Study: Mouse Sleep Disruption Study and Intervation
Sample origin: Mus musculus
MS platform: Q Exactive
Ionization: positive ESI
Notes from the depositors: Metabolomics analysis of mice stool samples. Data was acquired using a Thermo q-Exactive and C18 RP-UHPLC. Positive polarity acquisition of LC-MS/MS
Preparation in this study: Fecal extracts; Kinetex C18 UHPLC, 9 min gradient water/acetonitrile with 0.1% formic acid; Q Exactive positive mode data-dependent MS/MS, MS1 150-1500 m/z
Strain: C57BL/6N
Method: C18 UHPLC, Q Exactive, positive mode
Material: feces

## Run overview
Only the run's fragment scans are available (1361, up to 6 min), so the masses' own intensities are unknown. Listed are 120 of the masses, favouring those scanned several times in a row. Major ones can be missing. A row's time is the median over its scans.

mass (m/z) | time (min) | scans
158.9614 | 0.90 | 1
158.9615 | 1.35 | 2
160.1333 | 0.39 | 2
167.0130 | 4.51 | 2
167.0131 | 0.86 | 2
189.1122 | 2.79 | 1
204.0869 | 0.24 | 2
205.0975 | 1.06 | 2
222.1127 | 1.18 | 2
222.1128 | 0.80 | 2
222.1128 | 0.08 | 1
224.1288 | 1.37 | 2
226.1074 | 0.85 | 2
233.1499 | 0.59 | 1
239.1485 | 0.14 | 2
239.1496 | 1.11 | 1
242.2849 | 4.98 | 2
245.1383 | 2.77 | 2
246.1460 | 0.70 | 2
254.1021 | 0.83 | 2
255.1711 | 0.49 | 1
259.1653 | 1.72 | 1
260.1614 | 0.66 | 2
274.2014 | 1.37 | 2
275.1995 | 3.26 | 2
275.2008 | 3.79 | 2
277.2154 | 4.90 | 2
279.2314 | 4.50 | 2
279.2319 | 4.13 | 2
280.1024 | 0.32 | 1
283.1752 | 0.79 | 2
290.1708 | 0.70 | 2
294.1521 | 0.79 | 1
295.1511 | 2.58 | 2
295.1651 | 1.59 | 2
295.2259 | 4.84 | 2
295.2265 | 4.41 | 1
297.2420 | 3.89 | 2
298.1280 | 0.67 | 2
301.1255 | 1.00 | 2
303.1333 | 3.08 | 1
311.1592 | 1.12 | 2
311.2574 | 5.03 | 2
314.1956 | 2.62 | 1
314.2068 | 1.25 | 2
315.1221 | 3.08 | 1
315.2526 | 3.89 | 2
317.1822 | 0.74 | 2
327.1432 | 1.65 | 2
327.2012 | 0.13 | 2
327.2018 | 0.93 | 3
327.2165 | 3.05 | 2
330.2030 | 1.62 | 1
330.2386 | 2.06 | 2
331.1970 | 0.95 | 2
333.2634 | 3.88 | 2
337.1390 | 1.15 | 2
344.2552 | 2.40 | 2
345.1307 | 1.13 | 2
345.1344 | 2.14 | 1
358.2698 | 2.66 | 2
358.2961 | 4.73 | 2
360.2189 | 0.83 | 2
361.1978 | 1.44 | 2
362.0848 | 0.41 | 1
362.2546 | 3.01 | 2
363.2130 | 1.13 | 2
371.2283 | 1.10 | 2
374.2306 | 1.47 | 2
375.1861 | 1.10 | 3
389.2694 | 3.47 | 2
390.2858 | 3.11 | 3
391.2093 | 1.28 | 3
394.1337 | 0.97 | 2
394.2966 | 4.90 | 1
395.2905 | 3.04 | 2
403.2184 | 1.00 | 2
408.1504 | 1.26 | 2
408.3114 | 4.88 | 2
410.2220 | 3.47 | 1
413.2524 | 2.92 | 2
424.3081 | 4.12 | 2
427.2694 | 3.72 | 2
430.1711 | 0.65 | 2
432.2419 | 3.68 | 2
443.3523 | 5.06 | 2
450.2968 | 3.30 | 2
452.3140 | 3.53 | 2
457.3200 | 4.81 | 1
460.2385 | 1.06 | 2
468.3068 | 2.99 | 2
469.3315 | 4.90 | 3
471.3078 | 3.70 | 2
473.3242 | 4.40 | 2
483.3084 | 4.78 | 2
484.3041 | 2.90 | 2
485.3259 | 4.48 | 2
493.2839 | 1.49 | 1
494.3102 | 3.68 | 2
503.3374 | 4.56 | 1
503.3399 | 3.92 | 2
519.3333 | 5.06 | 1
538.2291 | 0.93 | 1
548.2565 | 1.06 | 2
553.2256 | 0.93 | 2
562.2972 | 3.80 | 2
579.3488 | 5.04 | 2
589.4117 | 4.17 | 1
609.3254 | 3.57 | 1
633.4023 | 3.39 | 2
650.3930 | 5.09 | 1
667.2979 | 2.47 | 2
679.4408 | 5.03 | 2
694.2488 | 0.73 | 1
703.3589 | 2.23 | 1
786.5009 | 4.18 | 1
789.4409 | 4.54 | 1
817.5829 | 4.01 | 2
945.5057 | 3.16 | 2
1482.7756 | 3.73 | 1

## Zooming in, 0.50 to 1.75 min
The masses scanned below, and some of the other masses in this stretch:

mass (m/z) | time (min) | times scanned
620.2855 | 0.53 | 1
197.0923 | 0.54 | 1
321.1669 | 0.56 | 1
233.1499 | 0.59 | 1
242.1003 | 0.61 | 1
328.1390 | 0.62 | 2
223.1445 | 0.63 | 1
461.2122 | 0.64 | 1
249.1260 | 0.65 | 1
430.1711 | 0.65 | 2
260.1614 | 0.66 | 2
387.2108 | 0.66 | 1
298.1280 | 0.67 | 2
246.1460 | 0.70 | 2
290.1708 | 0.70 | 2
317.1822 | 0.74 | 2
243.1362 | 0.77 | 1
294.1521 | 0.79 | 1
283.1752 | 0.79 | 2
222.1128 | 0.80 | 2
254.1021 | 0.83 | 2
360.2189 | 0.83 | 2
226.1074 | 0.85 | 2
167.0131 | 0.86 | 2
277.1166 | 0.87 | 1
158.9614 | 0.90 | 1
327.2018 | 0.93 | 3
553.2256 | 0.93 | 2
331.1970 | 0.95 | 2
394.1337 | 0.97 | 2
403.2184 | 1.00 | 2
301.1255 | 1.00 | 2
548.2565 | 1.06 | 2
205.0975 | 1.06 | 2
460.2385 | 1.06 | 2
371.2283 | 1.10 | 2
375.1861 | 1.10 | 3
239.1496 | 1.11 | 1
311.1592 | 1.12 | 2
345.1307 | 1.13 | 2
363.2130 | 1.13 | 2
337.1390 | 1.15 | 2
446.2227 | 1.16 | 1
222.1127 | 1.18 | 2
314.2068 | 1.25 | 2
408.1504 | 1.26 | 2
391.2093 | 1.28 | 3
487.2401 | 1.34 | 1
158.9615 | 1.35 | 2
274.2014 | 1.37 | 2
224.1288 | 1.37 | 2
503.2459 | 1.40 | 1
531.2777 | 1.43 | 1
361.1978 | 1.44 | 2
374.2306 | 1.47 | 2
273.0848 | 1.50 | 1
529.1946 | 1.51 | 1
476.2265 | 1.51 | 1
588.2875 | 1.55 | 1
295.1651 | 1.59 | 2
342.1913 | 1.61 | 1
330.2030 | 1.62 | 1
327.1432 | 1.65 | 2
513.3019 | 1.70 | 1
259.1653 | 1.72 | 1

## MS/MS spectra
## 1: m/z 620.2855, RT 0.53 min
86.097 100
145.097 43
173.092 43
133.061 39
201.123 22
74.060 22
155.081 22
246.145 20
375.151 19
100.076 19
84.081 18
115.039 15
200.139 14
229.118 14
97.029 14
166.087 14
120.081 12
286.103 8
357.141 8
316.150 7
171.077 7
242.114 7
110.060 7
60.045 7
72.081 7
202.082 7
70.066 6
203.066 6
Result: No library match. Formula: undetermined. Low-mass fragments fit 120.081 C8H10N+, 115.039 C5H7O3+, 86.097 C5H12N+, 84.081 C5H10N+, 74.060 C3H8NO+, 72.081 C4H10N+, 70.066 C4H8N+, 60.045 C2H6NO+. Commonly read as 86.097 (leucine or isoleucine immonium), 84.081 (lysine or pipecolate immonium), though other structures fit.

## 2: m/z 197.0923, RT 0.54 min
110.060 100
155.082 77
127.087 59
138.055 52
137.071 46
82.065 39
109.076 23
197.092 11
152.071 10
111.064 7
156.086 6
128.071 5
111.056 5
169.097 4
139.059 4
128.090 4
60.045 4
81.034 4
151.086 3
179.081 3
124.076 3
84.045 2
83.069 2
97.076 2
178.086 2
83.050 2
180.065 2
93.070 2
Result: The ion is C9H13N2O3+. Estimated probability 0.99.
Annotated peaks:
- 82.065 = C5H8N+
- 109.076 = C6H9N2+
- 110.060 = C6H8NO+
- 111.056 = C5H7N2O+
- 127.087 = C6H11N2O+
- 128.071 = C6H10NO2+
- 137.071 = C7H9N2O+
- 138.055 = C7H8NO2+
- 152.071 = C8H10NO2+
- 155.082 = C7H11N2O2+
- 169.097 = C8H13N2O2+
- 197.092 = C9H13N2O3+ precursor

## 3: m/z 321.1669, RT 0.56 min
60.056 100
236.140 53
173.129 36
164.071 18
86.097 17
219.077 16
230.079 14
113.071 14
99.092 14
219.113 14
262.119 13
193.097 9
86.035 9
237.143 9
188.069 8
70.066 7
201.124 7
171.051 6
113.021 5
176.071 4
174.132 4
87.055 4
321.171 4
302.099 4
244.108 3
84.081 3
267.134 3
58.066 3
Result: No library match. Candidate ion formulas, none certain: C14H21N6O3+, score 0.53. If right, neutral C14H20N6O3, [M+H]+. Assuming C14H21N6O3+: assigned product ions: 262.119 C13H16N3O3+, 236.140 C12H18N3O2+, 219.113 C12H15N2O2+, 219.077 C11H11N2O3+, 201.124 C9H17N2O3+, 193.097 C10H13N2O2+, 176.071 C10H10NO2+, 173.129 C8H17N2O2+, 171.051 C5H7N4O3+, 164.071 C9H10NO2+, 113.071 C5H9N2O+, 99.092 C5H11N2+, 86.097 C5H12N+, 70.066 C4H8N+.

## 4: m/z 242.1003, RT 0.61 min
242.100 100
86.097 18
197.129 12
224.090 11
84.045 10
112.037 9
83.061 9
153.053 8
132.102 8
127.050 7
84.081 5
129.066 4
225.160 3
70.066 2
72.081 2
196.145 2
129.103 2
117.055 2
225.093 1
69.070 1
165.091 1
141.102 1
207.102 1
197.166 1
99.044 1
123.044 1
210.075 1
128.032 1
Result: Tentatively pantothenic acid, CC(C)(CO)C(O)C(=O)NCCC(=O)O (C9H17NO5, [M+Na]+). Estimated probability 0.58.
Structure candidates for C9H17NO5 [M+Na]+, most likely first:
- 58% pantothenic acid, CC(C)(CO)C(O)C(=O)NCCC(=O)O
- 42% not listed
Annotated peaks:
- 69.070 = C5H9+
- 70.066 = C4H8N+
- 72.081 = C4H10N+
- 84.045 = C4H6NO+
- 84.081 = C5H10N+
- 86.097 = C5H12N+
- 99.044 = C5H7O2+
- 112.037 = C3H7NNaO2+
- 117.055 = C5H9O3+
- 123.044 = C7H7O2+
- 128.032 = C3H7NNaO3+
- 132.102 = C6H14NO2+
- 153.053 = C6H10NaO3+
- 210.075 = C8H13NNaO4+
- 224.090 = C9H15NNaO4+
- 242.100 = C9H17NNaO5+ precursor

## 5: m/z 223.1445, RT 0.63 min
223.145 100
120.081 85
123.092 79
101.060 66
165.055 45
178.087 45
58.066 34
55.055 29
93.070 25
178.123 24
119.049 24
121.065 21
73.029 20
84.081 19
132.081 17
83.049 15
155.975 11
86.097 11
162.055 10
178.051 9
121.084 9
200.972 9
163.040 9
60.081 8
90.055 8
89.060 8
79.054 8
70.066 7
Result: The ion is C12H19N2O2+. Estimated probability 0.92.
Annotated peaks:
- 55.055 = C4H7+
- 58.066 = C3H8N+
- 60.081 = C3H10N+
- 70.066 = C4H8N+
- 73.029 = C3H5O2+
- 79.054 = C6H7+
- 83.049 = C5H7O+
- 84.081 = C5H10N+
- 86.097 = C5H12N+
- 90.055 = C3H8NO2+
- 93.070 = C7H9+
- 101.060 = C5H9O2+
- 119.049 = C8H7O+
- 120.081 = C8H10N+
- 121.065 = C8H9O+
- 123.092 = C7H11N2+
- 132.081 = C9H10N+
- 178.087 = C10H12NO2+
- 178.123 = C11H16NO+
- 223.145 = C12H19N2O2+ precursor

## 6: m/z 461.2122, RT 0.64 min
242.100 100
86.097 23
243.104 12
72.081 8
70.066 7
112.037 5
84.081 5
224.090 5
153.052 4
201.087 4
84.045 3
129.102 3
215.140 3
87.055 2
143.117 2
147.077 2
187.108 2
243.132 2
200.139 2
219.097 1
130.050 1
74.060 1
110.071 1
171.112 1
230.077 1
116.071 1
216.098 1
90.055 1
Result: Comes out with scan 4, and the two masses fit one molecule, C9H17NO5, as [M+Na]+ there and [2M+Na]+ here. That would make the ion C18H34N2NaO10+.
Annotated peaks:
- 70.066 = C4H8N+
- 72.081 = C4H10N+
- 84.081 = C5H10N+
- 86.097 = C5H12N+
- 112.037 = C3H7NNaO2+
- 224.090 = C9H15NNaO4+
- 242.100 = C9H17NNaO5+

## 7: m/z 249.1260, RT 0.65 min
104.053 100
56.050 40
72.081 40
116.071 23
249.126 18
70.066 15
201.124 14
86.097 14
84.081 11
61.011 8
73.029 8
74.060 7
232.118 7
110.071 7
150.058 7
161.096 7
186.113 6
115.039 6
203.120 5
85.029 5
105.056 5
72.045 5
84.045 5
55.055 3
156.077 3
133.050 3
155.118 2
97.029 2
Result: C10H20N2O3S, [M+H]+: met-val or an isomer (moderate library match). CSCCC(N)C(=O)NC(C(=O)O)C(C)C.
Annotated peaks:
- 55.055 = C4H7+
- 56.050 = C3H6N+
- 61.011 = C2H5S+
- 70.066 = C4H8N+
- 72.081 = C4H10N+
- 74.060 = C3H8NO+
- 84.045 = C4H6NO+
- 84.081 = C5H10N+
- 86.097 = C5H12N+
- 104.053 = C4H10NS+
- 116.071 = C5H10NO2+
- 155.118 = C8H15N2O+
- 201.124 = C9H17N2O3+
- 203.120 = C9H19N2OS+
- 249.126 = C10H21N2O3S+ precursor

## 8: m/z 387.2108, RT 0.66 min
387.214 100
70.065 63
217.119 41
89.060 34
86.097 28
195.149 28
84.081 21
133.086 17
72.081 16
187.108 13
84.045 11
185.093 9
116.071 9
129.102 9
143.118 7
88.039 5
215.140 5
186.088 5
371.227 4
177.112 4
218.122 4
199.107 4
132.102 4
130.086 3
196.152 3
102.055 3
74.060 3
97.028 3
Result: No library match. Formula: undetermined. Low-mass fragments fit 116.071 C5H10NO2+, 102.055 C4H8NO2+, 89.060 C4H9O2+, 88.039 C3H6NO2+, 86.097 C5H12N+, 84.081 C5H10N+, 84.045 C4H6NO+, 72.081 C4H10N+, 70.065 C4H8N+. Commonly read as 89.060 (polyethylene glycol unit), 86.097 (leucine or isoleucine immonium), 84.081 (lysine or pipecolate immonium), though other structures fit.

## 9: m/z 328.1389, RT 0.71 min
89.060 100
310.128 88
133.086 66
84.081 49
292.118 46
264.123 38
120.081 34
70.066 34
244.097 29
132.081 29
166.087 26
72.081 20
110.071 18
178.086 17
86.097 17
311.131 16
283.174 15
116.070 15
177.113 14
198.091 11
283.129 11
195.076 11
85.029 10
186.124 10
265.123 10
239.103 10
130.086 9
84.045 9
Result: C15H22NO7+; most likely C15H21NO7 as [M+H]+. No structure assigned. Estimated probability 0.95.
Annotated peaks:
- 70.066 = C4H8N+
- 72.081 = C4H10N+
- 84.045 = C4H6NO+
- 84.081 = C5H10N+
- 85.029 = C4H5O2+
- 86.097 = C5H12N+
- 89.060 = C4H9O2+
- 116.070 = C5H10NO2+
- 120.081 = C8H10N+
- 130.086 = C6H12NO2+
- 132.081 = C9H10N+
- 133.086 = C6H13O3+
- 166.087 = C9H12NO2+
- 177.113 = C8H17O4+
- 178.086 = C10H12NO2+
- 198.091 = C13H12NO+
- 244.097 = C14H14NO3+
- 264.123 = C14H18NO4+
- 292.118 = C15H18NO5+
- 310.128 = C15H20NO6+

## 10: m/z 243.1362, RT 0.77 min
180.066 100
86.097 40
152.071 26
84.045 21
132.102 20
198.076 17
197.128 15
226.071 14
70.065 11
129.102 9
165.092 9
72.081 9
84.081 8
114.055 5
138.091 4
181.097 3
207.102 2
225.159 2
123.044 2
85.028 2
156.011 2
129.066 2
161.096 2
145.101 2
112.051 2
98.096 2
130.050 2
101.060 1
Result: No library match. Formula: undetermined. Low-mass fragments fit 86.097 C5H12N+, 84.081 C5H10N+, 72.081 C4H10N+, 70.065 C4H8N+. Commonly read as 86.097 (leucine or isoleucine immonium), though other structures fit.

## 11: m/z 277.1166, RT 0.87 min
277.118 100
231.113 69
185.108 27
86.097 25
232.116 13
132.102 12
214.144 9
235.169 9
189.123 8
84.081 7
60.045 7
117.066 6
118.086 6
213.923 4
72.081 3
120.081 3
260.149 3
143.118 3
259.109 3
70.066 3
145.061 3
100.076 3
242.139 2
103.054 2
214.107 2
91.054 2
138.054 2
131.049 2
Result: C14H17N2O4+; most likely C14H16N2O4 as [M+H]+. No structure assigned. Estimated probability 0.94. Class: Carboxylic acids and derivatives.
Annotated peaks:
- 60.045 = C2H6NO+
- 70.066 = C4H8N+
- 72.081 = C4H10N+
- 84.081 = C5H10N+
- 86.097 = C5H12N+
- 100.076 = C5H10NO+
- 117.066 = C4H9N2O2+
- 118.086 = C5H12NO2+
- 120.081 = C8H10N+
- 145.061 = C5H9N2O3+
- 185.108 = C12H13N2+
- 231.113 = C13H15N2O2+
- 259.109 = C14H15N2O3+
- 277.118 = C14H17N2O4+ precursor

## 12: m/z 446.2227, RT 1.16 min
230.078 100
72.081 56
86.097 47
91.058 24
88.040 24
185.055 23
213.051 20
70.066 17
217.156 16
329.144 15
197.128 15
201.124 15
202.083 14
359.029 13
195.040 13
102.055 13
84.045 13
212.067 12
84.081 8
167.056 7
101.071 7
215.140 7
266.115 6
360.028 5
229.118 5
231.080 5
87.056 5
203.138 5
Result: C18H32N5O8+; most likely C18H31N5O8 as [M+H]+. No structure assigned. Estimated probability 0.95.
Annotated peaks:
- 70.066 = C4H8N+
- 72.081 = C4H10N+
- 84.045 = C4H6NO+
- 84.081 = C5H10N+
- 86.097 = C5H12N+
- 87.056 = C3H7N2O+
- 88.040 = C3H6NO2+
- 101.071 = C4H9N2O+
- 102.055 = C4H8NO2+
- 185.055 = C7H9N2O4+
- 195.040 = C8H7N2O4+
- 197.128 = C10H17N2O2+
- 201.124 = C9H17N2O3+
- 202.083 = C7H12N3O4+
- 212.067 = C8H10N3O4+
- 213.051 = C8H9N2O5+
- 215.140 = C10H19N2O3+
- 217.156 = C10H21N2O3+
- 229.118 = C10H17N2O4+
- 230.078 = C8H12N3O5+
- 266.115 = C12H16N3O4+
- 329.144 = C13H21N4O6+

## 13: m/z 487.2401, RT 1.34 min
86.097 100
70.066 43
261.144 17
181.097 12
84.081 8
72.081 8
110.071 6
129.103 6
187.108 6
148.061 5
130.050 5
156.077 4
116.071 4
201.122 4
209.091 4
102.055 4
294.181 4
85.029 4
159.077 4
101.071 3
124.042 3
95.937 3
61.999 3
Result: C21H35N4O9+; most likely C21H34N4O9 as [M+H]+. No structure assigned. Estimated probability 0.90.
Structure candidates for C21H34N4O9 [M+H]+, most likely first:
- 7% CC(C)CC(NC(=O)C1CCCN1C(=O)C(N)CCC(=O)O)C(=O)NC(CCC(=O)O)C(=O)O (in silico)
- 3% CCC(C)C(NC(=O)C1CCCN1C(=O)C(N)CCC(=O)O)C(=O)NC(CCC(=O)O)C(=O)O (in silico)
- 90% not listed
Annotated peaks:
- 70.066 = C4H8N+
- 72.081 = C4H10N+
- 84.081 = C5H10N+
- 86.097 = C5H12N+
- 102.055 = C4H8NO2+
- 110.071 = C5H8N3+
- 116.071 = C5H10NO2+
- 129.103 = C6H13N2O+
- 130.050 = C5H8NO3+
- 148.061 = C5H10NO4+
- 156.077 = C6H10N3O2+
- 181.097 = C9H13N2O2+
- 187.108 = C8H15N2O3+
- 201.122 = C9H17N2O3+
- 209.091 = C10H13N2O3+
- 261.144 = C11H21N2O5+

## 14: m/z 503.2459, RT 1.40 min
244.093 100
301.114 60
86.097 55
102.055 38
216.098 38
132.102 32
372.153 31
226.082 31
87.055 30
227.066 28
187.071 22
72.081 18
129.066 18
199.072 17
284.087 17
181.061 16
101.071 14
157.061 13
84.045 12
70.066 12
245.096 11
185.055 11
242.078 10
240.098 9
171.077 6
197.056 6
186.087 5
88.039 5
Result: C20H35N6O9+; most likely C20H34N6O9 as [M+H]+. No structure assigned. Estimated probability 0.95.
Annotated peaks:
- 70.066 = C4H8N+
- 72.081 = C4H10N+
- 84.045 = C4H6NO+
- 86.097 = C5H12N+
- 87.055 = C3H7N2O+
- 88.039 = C3H6NO2+
- 101.071 = C4H9N2O+
- 102.055 = C4H8NO2+
- 129.066 = C5H9N2O2+
- 132.102 = C6H14NO2+
- 157.061 = C6H9N2O3+
- 171.077 = C7H11N2O3+
- 181.061 = C8H9N2O3+
- 185.055 = C7H9N2O4+
- 186.087 = C7H12N3O3+
- 187.071 = C7H11N2O4+
- 197.056 = C8H9N2O4+
- 216.098 = C8H14N3O4+
- 226.082 = C9H12N3O4+
- 227.066 = C9H11N2O5+
- 240.098 = C10H14N3O4+
- 242.078 = C9H12N3O5+
- 244.093 = C9H14N3O5+
- 284.087 = C11H14N3O6+
- 301.114 = C11H17N4O6+

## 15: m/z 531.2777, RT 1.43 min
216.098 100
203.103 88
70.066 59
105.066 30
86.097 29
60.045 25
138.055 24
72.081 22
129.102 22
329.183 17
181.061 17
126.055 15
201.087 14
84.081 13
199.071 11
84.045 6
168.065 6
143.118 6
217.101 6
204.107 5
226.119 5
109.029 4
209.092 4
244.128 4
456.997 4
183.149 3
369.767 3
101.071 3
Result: C22H39N6O9+; most likely C22H38N6O9 as [M+H]+. No structure assigned. Estimated probability 0.92. Class: Polypeptides.
Annotated peaks:
- 60.045 = C2H6NO+
- 70.066 = C4H8N+
- 72.081 = C4H10N+
- 84.045 = C4H6NO+
- 84.081 = C5H10N+
- 86.097 = C5H12N+
- 105.066 = C3H9N2O2+
- 109.029 = C6H5O2+
- 126.055 = C6H8NO2+
- 129.102 = C6H13N2O+
- 138.055 = C7H8NO2+
- 143.118 = C7H15N2O+
- 168.065 = C8H10NO3+
- 181.061 = C8H9N2O3+
- 199.071 = C8H11N2O4+
- 201.087 = C8H13N2O4+
- 203.103 = C8H15N2O4+
- 209.092 = C10H13N2O3+
- 216.098 = C8H14N3O4+
- 226.119 = C10H16N3O3+

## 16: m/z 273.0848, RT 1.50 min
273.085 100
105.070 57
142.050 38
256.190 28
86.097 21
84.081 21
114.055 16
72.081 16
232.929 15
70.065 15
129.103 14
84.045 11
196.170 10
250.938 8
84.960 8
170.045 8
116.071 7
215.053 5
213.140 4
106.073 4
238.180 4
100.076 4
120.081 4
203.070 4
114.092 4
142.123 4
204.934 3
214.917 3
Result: The ion is C12H14N2NaO4+. Another ion of the same compound would help confirm this. Estimated probability 0.90.
Annotated peaks:
- 70.065 = C4H8N+
- 72.081 = C4H10N+
- 84.045 = C4H6NO+
- 84.081 = C5H10N+
- 100.076 = C5H10NO+
- 105.070 = C8H9+
- 114.055 = C5H8NO2+
- 114.092 = C6H12NO+
- 116.071 = C5H10NO2+
- 120.081 = C8H10N+
- 142.050 = C6H8NO3+
- 170.045 = C7H8NO4+
- 203.070 = C12H11O3+
- 273.085 = C12H14N2NaO4+ precursor

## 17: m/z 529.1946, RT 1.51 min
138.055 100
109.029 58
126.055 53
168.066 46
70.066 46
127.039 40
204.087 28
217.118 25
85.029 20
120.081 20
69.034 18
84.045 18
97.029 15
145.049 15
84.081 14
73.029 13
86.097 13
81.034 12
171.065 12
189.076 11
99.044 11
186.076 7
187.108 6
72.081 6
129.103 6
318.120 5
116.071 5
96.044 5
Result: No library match. Formula: undetermined. Low-mass fragments fit 129.103 C6H13N2O+, 127.039 C6H7O3+, 120.081 C8H10N+, 116.071 C5H10NO2+, 86.097 C5H12N+, 85.029 C4H5O2+, 84.081 C5H10N+, 84.045 C4H6NO+, 73.029 C3H5O2+, 72.081 C4H10N+, 70.066 C4H8N+, 69.034 C4H5O+. Commonly read as 120.081 (phenylalanine immonium), 84.045 (glutamate or glutamine fragment), 70.066 (proline immonium), though other structures fit.

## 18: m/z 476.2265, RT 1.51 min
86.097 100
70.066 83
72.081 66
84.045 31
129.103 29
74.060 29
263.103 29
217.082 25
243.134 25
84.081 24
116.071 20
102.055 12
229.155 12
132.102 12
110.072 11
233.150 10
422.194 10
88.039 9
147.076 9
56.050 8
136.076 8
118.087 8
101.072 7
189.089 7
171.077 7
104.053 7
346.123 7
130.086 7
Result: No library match. Formula: undetermined. Losses from the precursor: 3 H2O to 422.194. Low-mass fragments fit 147.076 C5H11N2O3+, 136.076 C8H10NO+, 118.087 C5H12NO2+, 116.071 C5H10NO2+, 102.055 C4H8NO2+, 101.072 C4H9N2O+, 88.039 C3H6NO2+, 86.097 C5H12N+, 84.081 C5H10N+, 84.045 C4H6NO+, 74.060 C3H8NO+, 72.081 C4H10N+, 70.066 C4H8N+, 56.050 C3H6N+. Commonly read as 86.097 (leucine or isoleucine immonium), 84.081 (lysine or pipecolate immonium), 84.045 (glutamate or glutamine fragment), though other structures fit.

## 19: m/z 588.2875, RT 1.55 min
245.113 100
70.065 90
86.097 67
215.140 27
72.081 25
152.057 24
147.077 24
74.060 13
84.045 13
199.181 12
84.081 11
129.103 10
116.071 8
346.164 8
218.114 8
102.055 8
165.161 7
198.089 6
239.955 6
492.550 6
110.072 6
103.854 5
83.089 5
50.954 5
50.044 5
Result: C25H42N5O11+; most likely C25H41N5O11 as [M+H]+. No structure assigned. Estimated probability 0.93. Class: Polypeptides.
Structure candidates for C25H41N5O11 [M+H]+, most likely first:
- 14% CCC(C)C(NC(=O)C(N)CCC(=O)O)C(=O)NC(C(=O)N1CCCC1C(=O)NC(CCC(=O)O)C(=O)O)C(C)O (in silico)
- 4% CC(C)CC(NC(=O)C(N)CCC(=O)O)C(=O)NC(C(=O)N1CCCC1C(=O)NC(CCC(=O)O)C(=O)O)C(C)O (in silico)
- 82% not listed
Annotated peaks:
- 70.065 = C4H8N+
- 72.081 = C4H10N+
- 74.060 = C3H8NO+
- 84.045 = C4H6NO+
- 84.081 = C5H10N+
- 86.097 = C5H12N+
- 102.055 = C4H8NO2+
- 110.072 = C5H8N3+
- 116.071 = C5H10NO2+
- 129.103 = C6H13N2O+
- 147.077 = C5H11N2O3+
- 152.057 = C5H6N5O+
- 199.181 = C11H23N2O+
- 215.140 = C10H19N2O3+
- 218.114 = C8H16N3O4+
- 245.113 = C10H17N2O5+

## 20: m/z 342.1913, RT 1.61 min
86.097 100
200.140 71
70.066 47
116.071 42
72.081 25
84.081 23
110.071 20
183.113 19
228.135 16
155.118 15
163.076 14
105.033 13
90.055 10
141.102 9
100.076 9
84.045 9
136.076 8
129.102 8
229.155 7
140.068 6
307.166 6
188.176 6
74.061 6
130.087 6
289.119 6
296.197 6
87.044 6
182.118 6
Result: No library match. Formula: undetermined. Low-mass fragments fit 155.118 C8H15N2O+, 130.087 C6H12NO2+, 116.071 C5H10NO2+, 90.055 C3H8NO2+, 87.044 C4H7O2+, 86.097 C5H12N+, 84.081 C5H10N+, 84.045 C4H6NO+, 74.061 C3H8NO+, 72.081 C4H10N+, 70.066 C4H8N+. Commonly read as 86.097 (leucine or isoleucine immonium), 84.081 (lysine or pipecolate immonium), 70.066 (proline immonium), though other structures fit.

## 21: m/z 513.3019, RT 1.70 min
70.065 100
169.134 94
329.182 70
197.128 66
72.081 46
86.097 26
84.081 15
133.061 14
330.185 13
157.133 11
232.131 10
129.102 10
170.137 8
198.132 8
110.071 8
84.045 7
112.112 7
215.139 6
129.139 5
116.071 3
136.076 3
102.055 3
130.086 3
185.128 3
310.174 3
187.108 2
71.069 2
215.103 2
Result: C23H41N6O7+; most likely C23H40N6O7 as [M+H]+. No structure assigned. Estimated probability 0.97. Class: Polypeptides.
Structure candidates for C23H40N6O7 [M+H]+, most likely first:
- 8% CCC(C)C(NC(=O)C(C)N)C(=O)N1CCCC1C(=O)NC(C(=O)NC(CC(N)=O)C(=O)O)C(C)C (in silico)
- 4% CC(C)CC(NC(=O)C(C)N)C(=O)N1CCCC1C(=O)NC(C(=O)NC(CC(N)=O)C(=O)O)C(C)C (in silico)
- 88% not listed
Annotated peaks:
- 70.065 = C4H8N+
- 72.081 = C4H10N+
- 84.045 = C4H6NO+
- 84.081 = C5H10N+
- 86.097 = C5H12N+
- 110.071 = C5H8N3+
- 112.112 = C7H14N+
- 129.102 = C6H13N2O+
- 129.139 = C7H17N2+
- 133.061 = C4H9N2O3+
- 157.133 = C8H17N2O+
- 169.134 = C9H17N2O+
- 197.128 = C10H17N2O2+
- 215.139 = C10H19N2O3+
- 329.182 = C14H25N4O5+

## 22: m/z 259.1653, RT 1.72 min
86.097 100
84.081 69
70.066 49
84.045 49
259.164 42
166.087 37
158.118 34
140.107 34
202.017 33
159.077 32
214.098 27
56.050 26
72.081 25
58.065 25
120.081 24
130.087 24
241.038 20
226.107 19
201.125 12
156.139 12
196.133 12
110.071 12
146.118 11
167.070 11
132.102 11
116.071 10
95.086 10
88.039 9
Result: C12H23N2O4+; most likely C12H22N2O4 as [M+H]+. No structure assigned. Estimated probability 0.94.
Annotated peaks:
- 56.050 = C3H6N+
- 58.065 = C3H8N+
- 70.066 = C4H8N+
- 72.081 = C4H10N+
- 84.045 = C4H6NO+
- 84.081 = C5H10N+
- 86.097 = C5H12N+
- 88.039 = C3H6NO2+
- 95.086 = C7H11+
- 116.071 = C5H10NO2+
- 120.081 = C8H10N+
- 130.087 = C6H12NO2+
- 132.102 = C6H14NO2+
- 140.107 = C8H14NO+
- 146.118 = C7H16NO2+
- 156.139 = C9H18NO+
- 158.118 = C8H16NO2+
- 159.077 = C6H11N2O3+
- 166.087 = C9H12NO2+
- 167.070 = C9H11O3+
- 196.133 = C11H18NO2+
- 201.125 = C9H17N2O3+
- 259.164 = C12H23N2O4+ precursor

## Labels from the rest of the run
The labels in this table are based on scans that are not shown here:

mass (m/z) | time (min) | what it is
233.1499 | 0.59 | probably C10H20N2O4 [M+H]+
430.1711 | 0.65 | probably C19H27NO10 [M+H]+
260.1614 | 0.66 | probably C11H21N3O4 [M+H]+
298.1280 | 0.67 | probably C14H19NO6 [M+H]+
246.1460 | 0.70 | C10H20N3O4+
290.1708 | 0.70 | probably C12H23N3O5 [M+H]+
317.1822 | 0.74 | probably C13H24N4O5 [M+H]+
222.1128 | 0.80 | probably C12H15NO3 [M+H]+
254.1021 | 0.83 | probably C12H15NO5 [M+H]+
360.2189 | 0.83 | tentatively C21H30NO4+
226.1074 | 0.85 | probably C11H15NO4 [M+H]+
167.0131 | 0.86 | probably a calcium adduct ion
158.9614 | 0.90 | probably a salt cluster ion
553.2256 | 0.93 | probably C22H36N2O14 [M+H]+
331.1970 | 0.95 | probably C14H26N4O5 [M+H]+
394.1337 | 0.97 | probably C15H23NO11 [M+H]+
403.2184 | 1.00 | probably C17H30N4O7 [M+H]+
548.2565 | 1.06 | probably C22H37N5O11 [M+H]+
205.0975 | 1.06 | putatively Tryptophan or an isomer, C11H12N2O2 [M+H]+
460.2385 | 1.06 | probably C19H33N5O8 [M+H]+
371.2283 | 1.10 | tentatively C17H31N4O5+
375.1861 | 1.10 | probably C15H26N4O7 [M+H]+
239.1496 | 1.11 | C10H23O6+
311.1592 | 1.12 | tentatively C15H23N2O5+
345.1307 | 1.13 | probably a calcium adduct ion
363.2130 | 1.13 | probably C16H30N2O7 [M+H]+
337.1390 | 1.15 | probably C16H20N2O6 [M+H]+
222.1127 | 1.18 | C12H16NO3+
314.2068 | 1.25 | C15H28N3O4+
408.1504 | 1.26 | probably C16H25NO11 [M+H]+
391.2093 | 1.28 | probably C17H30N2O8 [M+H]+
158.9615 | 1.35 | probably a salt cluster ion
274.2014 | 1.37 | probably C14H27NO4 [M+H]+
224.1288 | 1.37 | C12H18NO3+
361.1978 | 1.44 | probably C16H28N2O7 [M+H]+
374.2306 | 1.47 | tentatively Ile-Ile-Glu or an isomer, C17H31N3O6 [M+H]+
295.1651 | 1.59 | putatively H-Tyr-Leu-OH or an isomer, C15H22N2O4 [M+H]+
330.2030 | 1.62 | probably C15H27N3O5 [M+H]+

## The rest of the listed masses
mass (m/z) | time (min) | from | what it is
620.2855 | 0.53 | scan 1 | unknown
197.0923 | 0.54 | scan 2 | C9H13N2O3+
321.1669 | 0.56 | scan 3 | unknown
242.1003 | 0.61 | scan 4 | tentatively pantothenic acid, C9H17NO5 [M+Na]+
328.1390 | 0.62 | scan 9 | probably C15H21NO7 [M+H]+
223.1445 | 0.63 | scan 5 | C12H19N2O2+
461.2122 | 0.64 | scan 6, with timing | probably [2M+Na]+ of the molecule that gives 242.1003 (tentatively pantothenic acid)
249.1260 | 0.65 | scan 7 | tentatively met-val or an isomer, C10H20N2O3S [M+H]+
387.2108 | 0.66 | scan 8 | unknown
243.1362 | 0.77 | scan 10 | unknown
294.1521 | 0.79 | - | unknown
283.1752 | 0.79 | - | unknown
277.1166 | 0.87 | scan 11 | probably C14H16N2O4 [M+H]+
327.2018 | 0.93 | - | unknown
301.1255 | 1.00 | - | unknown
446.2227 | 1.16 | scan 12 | probably C18H31N5O8 [M+H]+
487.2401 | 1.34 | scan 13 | probably C21H34N4O9 [M+H]+
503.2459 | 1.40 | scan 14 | probably C20H34N6O9 [M+H]+
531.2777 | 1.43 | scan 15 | probably C22H38N6O9 [M+H]+
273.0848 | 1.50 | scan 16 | probably C12H14N2NaO4+
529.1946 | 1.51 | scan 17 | unknown
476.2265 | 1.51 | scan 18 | unknown
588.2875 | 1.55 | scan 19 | probably C25H41N5O11 [M+H]+
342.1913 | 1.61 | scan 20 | unknown
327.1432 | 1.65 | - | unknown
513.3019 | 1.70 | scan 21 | probably C23H40N6O7 [M+H]+
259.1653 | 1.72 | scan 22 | probably C12H22N2O4 [M+H]+

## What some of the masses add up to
- At 0.61 min, 2 masses probably come from one molecule, tentatively pantothenic acid (C9H17NO5): 242.1003 [M+Na]+ and 461.2122 [2M+Na]+.